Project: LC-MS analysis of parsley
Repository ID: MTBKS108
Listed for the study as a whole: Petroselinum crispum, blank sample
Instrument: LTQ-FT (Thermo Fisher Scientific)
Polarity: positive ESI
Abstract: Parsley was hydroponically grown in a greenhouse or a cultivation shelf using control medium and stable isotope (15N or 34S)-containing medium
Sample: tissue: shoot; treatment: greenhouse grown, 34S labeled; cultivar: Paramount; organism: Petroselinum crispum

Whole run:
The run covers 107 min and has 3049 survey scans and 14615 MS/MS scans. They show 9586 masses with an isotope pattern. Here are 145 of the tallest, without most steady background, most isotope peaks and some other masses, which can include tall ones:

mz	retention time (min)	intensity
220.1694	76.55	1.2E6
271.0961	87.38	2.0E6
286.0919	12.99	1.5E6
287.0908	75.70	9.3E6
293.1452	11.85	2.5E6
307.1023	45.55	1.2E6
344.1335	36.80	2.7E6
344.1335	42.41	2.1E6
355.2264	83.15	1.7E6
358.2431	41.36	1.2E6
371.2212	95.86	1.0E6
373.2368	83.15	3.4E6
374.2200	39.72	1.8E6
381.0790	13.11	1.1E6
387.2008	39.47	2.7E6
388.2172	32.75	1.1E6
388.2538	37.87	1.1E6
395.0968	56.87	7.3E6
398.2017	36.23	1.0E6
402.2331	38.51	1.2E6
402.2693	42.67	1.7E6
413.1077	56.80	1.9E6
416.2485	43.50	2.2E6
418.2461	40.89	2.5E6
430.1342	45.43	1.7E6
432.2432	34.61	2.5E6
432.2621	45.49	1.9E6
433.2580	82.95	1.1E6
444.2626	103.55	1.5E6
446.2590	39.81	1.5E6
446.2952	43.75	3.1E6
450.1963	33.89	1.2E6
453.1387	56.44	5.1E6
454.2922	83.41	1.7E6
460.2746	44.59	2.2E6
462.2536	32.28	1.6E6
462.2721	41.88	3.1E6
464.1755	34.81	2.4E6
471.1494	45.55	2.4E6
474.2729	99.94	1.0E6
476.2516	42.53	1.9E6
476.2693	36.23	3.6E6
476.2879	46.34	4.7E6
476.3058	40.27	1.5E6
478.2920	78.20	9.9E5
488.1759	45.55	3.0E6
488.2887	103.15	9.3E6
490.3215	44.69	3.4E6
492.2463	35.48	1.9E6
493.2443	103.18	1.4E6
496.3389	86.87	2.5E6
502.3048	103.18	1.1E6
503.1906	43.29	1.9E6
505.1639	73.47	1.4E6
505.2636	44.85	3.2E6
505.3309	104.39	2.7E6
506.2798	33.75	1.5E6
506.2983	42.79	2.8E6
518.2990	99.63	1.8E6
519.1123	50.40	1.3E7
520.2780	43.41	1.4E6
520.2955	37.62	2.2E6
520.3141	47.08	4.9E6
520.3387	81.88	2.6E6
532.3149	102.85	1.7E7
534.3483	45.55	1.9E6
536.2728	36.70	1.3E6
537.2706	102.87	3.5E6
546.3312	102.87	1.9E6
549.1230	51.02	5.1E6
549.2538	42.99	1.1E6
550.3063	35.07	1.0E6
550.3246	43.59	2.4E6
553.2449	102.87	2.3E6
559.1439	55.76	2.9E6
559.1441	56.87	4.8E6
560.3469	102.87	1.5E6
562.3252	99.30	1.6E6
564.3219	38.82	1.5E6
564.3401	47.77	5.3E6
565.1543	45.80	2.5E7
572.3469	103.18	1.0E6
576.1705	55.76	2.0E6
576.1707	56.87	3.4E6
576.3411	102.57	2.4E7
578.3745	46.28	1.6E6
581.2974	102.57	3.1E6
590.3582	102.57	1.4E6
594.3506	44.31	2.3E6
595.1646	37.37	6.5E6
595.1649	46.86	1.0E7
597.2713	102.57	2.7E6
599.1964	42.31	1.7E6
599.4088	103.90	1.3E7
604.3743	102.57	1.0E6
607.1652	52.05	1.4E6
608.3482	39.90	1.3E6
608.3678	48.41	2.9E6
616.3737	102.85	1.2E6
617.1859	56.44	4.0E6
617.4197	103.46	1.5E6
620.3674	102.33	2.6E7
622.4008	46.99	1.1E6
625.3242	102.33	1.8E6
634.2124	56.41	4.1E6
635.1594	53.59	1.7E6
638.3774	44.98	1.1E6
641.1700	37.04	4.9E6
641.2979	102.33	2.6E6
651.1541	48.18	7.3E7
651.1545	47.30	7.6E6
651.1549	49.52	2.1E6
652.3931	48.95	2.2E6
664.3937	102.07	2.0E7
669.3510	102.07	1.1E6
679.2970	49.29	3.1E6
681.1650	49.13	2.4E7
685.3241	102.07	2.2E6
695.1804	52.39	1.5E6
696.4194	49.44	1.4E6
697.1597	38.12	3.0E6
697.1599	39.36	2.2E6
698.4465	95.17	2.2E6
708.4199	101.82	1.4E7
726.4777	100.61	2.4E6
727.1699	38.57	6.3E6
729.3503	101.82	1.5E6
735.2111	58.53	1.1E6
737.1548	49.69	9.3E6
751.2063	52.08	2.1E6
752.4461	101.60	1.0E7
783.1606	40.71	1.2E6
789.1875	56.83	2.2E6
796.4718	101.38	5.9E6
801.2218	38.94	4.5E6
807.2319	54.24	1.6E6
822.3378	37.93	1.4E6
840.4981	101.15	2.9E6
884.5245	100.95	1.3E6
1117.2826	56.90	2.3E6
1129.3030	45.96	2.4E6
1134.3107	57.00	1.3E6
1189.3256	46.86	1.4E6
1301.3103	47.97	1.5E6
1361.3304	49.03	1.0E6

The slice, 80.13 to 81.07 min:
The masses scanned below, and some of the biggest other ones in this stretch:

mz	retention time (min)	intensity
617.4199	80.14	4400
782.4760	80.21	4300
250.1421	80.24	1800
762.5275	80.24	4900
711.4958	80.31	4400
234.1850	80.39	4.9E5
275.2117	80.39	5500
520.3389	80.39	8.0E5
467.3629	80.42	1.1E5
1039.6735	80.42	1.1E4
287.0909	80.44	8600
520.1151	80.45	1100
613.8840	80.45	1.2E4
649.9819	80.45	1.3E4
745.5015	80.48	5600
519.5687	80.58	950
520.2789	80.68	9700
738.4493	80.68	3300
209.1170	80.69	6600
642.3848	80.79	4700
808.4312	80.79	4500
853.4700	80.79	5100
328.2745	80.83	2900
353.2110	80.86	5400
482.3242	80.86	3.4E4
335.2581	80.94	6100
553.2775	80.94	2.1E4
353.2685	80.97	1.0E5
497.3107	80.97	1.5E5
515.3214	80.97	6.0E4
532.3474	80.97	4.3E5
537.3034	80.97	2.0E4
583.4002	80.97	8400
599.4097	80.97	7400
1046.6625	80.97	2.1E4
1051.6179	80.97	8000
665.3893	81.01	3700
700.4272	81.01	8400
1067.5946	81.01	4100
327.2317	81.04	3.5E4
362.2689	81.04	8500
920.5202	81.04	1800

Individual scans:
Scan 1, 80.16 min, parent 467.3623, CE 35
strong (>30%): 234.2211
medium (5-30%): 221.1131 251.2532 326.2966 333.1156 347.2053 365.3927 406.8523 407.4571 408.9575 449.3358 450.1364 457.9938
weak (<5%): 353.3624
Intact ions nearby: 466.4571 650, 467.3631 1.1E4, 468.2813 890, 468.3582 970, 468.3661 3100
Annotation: Tentative composition C30H47N2O2+. A better scan would help confirm this.
Assigned peaks: 234.2211 = C16H28N+

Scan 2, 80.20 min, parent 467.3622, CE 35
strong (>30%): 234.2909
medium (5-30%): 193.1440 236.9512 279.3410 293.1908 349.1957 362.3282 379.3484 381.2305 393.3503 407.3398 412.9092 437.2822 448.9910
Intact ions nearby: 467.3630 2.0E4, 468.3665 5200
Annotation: Tentative composition C30H47N2O2+. A better scan would help confirm this. Much of the strong signal is not assigned to this ion.

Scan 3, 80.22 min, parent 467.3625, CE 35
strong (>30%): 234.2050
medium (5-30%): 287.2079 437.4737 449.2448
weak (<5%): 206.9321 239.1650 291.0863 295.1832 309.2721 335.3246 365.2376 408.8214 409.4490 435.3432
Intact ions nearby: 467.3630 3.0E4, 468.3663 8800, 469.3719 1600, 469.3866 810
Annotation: Tentative composition C30H47N2O2+. A better scan would help confirm this. Much of the strong signal is not assigned to this ion.

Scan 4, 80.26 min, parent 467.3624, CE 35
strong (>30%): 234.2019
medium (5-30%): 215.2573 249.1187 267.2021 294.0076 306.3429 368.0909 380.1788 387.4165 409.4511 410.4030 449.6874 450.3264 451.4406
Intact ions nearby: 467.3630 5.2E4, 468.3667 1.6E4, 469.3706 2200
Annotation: Tentative composition C30H47N2O2+. A better scan would help confirm this. Much of the strong signal is not assigned to this ion.

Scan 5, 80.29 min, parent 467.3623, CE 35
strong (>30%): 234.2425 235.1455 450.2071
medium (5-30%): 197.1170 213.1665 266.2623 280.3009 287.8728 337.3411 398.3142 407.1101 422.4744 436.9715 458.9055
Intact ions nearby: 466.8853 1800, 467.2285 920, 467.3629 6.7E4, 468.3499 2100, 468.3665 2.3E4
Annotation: Tentative composition C30H47N2O2+. A better scan would help confirm this. Much of the strong signal is not assigned to this ion.

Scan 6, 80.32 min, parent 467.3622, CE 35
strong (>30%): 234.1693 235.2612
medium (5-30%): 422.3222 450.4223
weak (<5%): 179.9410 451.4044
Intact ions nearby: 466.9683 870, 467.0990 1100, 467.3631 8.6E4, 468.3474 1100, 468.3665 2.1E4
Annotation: Tentative composition C30H47N2O2+. A better scan would help confirm this. Much of the strong signal is not assigned to this ion.

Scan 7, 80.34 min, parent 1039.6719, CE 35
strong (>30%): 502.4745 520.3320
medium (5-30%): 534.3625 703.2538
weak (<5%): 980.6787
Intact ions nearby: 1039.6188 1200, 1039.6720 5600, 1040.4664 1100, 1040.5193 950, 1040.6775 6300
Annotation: Tentative composition C52H101N2O14P2+. Another ion of the same compound would help confirm this. Much of the strong signal is not assigned to this ion.

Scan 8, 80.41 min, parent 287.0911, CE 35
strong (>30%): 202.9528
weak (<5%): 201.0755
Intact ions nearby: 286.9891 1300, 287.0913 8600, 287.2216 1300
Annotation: The ion is C16H15O5+. A better scan would help confirm this. Much of the strong signal is not assigned to this ion.

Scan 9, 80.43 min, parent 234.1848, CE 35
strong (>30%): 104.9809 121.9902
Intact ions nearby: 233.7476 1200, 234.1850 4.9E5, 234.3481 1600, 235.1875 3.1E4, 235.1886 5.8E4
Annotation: The ion is C15H24NO+. A better scan would help confirm this. Much of the strong signal is not assigned to this ion.

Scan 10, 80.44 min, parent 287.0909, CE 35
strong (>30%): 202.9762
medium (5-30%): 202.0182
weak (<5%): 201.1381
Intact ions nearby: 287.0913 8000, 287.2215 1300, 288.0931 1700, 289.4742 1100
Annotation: The ion is C16H15O5+. A better scan would help confirm this. Much of the strong signal is not assigned to this ion.

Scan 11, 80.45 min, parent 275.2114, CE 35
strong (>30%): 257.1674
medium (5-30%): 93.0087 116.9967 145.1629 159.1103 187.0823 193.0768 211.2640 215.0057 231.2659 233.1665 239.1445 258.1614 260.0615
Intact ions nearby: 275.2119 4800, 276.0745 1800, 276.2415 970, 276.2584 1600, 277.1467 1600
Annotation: Tentative composition C17H27N2O+. Another ion of the same compound would help confirm this. Much of the strong signal is not assigned to this ion.

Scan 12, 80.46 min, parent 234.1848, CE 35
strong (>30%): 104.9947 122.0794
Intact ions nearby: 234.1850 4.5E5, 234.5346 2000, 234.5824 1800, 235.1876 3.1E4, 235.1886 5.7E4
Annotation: The ion is C15H24NO+. A better scan would help confirm this. Much of the strong signal is not assigned to this ion.

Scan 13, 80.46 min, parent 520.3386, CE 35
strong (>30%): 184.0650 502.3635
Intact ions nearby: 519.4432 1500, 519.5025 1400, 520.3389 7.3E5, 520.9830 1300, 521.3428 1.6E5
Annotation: The ion is C26H51NO7P+. Likely class: Glycerophospholipids. A better scan would help confirm this.

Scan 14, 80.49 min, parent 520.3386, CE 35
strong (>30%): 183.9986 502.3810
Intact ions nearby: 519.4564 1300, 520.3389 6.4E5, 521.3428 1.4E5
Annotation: The ion is C26H51NO7P+. A better scan would help confirm this.

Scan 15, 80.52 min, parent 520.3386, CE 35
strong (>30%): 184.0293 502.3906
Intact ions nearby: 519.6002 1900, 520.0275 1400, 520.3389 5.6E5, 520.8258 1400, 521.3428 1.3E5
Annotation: The ion is C26H51NO7P+. Likely class: Glycerophospholipids. A better scan would help confirm this.
Assigned peaks: 184.0293 = C8H9O3P+•

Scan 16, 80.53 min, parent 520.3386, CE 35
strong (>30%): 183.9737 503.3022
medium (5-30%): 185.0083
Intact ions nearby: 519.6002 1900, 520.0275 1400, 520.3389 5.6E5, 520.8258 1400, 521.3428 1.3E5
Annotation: The ion is C26H51NO7P+. A better scan would help confirm this.

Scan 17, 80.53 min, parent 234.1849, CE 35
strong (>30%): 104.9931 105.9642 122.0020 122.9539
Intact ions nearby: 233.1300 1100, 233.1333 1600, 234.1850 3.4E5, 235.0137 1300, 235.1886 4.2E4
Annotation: Tentative composition C15H24NO+. Much of the strong signal is not assigned to this ion.

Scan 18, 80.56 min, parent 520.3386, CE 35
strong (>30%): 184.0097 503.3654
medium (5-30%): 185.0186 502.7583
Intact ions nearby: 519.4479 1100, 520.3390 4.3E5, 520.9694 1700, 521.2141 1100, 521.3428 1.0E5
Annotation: The ion is C26H51NO7P+. A better scan would help confirm this. Much of the strong signal is not assigned to this ion.

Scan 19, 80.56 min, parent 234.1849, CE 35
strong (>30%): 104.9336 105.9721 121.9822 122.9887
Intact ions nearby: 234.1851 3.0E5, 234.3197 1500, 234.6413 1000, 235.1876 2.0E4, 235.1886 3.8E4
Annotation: Tentative composition C15H24NO+. Much of the strong signal is not assigned to this ion.

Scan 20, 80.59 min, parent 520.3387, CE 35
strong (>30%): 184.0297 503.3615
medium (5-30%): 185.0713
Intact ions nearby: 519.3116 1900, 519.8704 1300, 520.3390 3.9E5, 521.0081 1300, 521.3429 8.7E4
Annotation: The ion is C26H51NO7P+. A better scan would help confirm this.

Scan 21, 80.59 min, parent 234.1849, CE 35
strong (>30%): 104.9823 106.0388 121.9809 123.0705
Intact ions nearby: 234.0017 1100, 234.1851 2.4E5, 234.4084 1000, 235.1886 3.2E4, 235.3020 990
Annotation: The ion is C15H24NO+. A better scan would help confirm this. Much of the strong signal is not assigned to this ion.

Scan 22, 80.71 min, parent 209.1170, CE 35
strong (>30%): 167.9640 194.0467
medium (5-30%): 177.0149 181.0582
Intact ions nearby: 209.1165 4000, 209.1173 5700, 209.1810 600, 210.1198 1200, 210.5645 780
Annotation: Tentative composition C12H17O3+. Much of the strong signal is not assigned to this ion.

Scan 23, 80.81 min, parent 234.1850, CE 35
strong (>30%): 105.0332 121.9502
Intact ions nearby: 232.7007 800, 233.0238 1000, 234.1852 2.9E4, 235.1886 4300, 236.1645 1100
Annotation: Tentative composition C15H24NO+. Much of the strong signal is not assigned to this ion.

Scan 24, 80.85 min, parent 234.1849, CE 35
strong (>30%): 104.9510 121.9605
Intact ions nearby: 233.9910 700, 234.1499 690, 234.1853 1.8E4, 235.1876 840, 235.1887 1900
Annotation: The ion is C15H24NO+. A better scan would help confirm this. Much of the strong signal is not assigned to this ion.

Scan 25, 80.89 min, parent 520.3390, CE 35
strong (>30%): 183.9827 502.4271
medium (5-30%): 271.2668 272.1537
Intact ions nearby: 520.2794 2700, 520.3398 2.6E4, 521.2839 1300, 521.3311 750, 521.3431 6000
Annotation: The ion is C26H51NO7P+. A better scan would help confirm this. Much of the strong signal is not assigned to this ion.

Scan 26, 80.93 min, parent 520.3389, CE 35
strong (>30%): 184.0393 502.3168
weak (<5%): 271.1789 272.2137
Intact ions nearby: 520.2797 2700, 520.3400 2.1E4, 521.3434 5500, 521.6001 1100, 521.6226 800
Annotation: A weak lead: LPC 18:2, C26H50NO7P, [M+H]+. A better scan would help confirm this.
Assigned peaks: 184.0393 = C11H6NO2+

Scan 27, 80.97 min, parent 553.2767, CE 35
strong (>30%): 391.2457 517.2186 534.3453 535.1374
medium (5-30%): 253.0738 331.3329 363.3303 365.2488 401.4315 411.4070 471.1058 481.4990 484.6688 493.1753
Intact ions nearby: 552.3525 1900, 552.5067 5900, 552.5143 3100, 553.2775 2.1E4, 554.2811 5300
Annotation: Tentative composition C30H42NaO8+. Much of the strong signal is not assigned to this ion.

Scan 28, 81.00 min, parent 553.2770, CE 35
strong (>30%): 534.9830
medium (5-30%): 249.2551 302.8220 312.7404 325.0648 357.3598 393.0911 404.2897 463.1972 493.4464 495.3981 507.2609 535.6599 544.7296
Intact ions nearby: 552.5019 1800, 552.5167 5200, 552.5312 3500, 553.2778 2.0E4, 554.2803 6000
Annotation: Tentative composition C27H46KO9+. Another ion of the same compound would help confirm this. Much of the strong signal is not assigned to this ion.

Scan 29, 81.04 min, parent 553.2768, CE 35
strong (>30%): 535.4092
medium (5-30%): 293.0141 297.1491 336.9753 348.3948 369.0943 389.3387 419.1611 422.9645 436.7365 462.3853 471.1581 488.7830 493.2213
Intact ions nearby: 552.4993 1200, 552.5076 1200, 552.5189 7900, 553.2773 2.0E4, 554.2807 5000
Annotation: Tentative composition C27H46KO9+. Another ion of the same compound would help confirm this. Much of the strong signal is not assigned to this ion.

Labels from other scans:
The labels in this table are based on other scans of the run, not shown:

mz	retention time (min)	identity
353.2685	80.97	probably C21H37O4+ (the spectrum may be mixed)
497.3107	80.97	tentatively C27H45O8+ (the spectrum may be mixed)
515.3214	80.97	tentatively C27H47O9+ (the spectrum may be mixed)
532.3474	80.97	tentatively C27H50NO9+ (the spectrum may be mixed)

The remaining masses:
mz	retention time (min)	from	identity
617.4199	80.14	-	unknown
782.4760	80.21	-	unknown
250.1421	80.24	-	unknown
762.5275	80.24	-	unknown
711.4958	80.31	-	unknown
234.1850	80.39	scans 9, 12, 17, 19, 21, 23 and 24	probably C15H24NO+ (the spectrum may be mixed)
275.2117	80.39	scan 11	tentatively C17H27N2O+ (the spectrum may be mixed)
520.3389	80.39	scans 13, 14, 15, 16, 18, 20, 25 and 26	tentatively LPC 18:2, C26H50NO7P [M+H]+
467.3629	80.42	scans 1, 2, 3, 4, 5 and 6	tentatively C30H47N2O2+
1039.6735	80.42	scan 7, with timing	probably [2M+H]+ of the molecule that gives 520.3389 (tentatively LPC 18:2)
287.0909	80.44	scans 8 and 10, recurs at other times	probably C16H15O5+ (the spectrum may be mixed) (perhaps background, or a peak's tail)
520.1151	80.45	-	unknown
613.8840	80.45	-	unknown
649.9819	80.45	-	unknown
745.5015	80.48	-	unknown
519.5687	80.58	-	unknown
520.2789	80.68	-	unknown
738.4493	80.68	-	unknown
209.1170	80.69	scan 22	tentatively C12H17O3+ (the spectrum may be mixed)
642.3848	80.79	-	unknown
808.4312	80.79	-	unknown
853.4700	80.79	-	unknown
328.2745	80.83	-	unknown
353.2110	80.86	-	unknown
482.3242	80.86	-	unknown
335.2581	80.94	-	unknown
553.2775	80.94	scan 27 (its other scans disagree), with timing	tentatively C30H42NaO8+ (the spectrum may be mixed), though it may just be [M+K]+ of the molecule that gives 532.3474 (tentatively C27H46O9)
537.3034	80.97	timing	probably [M+Na]+ of the molecule that gives 532.3474 (tentatively C27H46O9)
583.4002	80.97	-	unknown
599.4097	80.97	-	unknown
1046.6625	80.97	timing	probably [2M+NH4]+ of the molecule that gives 532.3474 (tentatively C27H46O9)
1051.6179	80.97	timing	probably [2M+Na]+ of the molecule that gives 532.3474 (tentatively C27H46O9)
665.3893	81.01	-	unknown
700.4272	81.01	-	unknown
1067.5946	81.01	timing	probably [2M+K]+ of the molecule that gives 515.3214 (tentatively C27H46O9)
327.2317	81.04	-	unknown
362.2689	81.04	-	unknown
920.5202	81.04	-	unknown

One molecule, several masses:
- At 80.39 min, 2 masses probably come from one molecule, tentatively LPC 18:2 (C26H50NO7P): 520.3389 [M+H]+ and 1039.6735 [2M+H]+.
- At 80.97 min, 4 masses probably come from one molecule, C27H46O9: 532.3474 [M+NH4]+, 537.3034 [M+Na]+, 1051.6179 [2M+Na]+ and 1046.6625 [2M+NH4]+.
- At 80.97 min, 2 masses probably come from one molecule, C27H46O9: 515.3214 [M+H]+ and 1067.5946 [2M+K]+.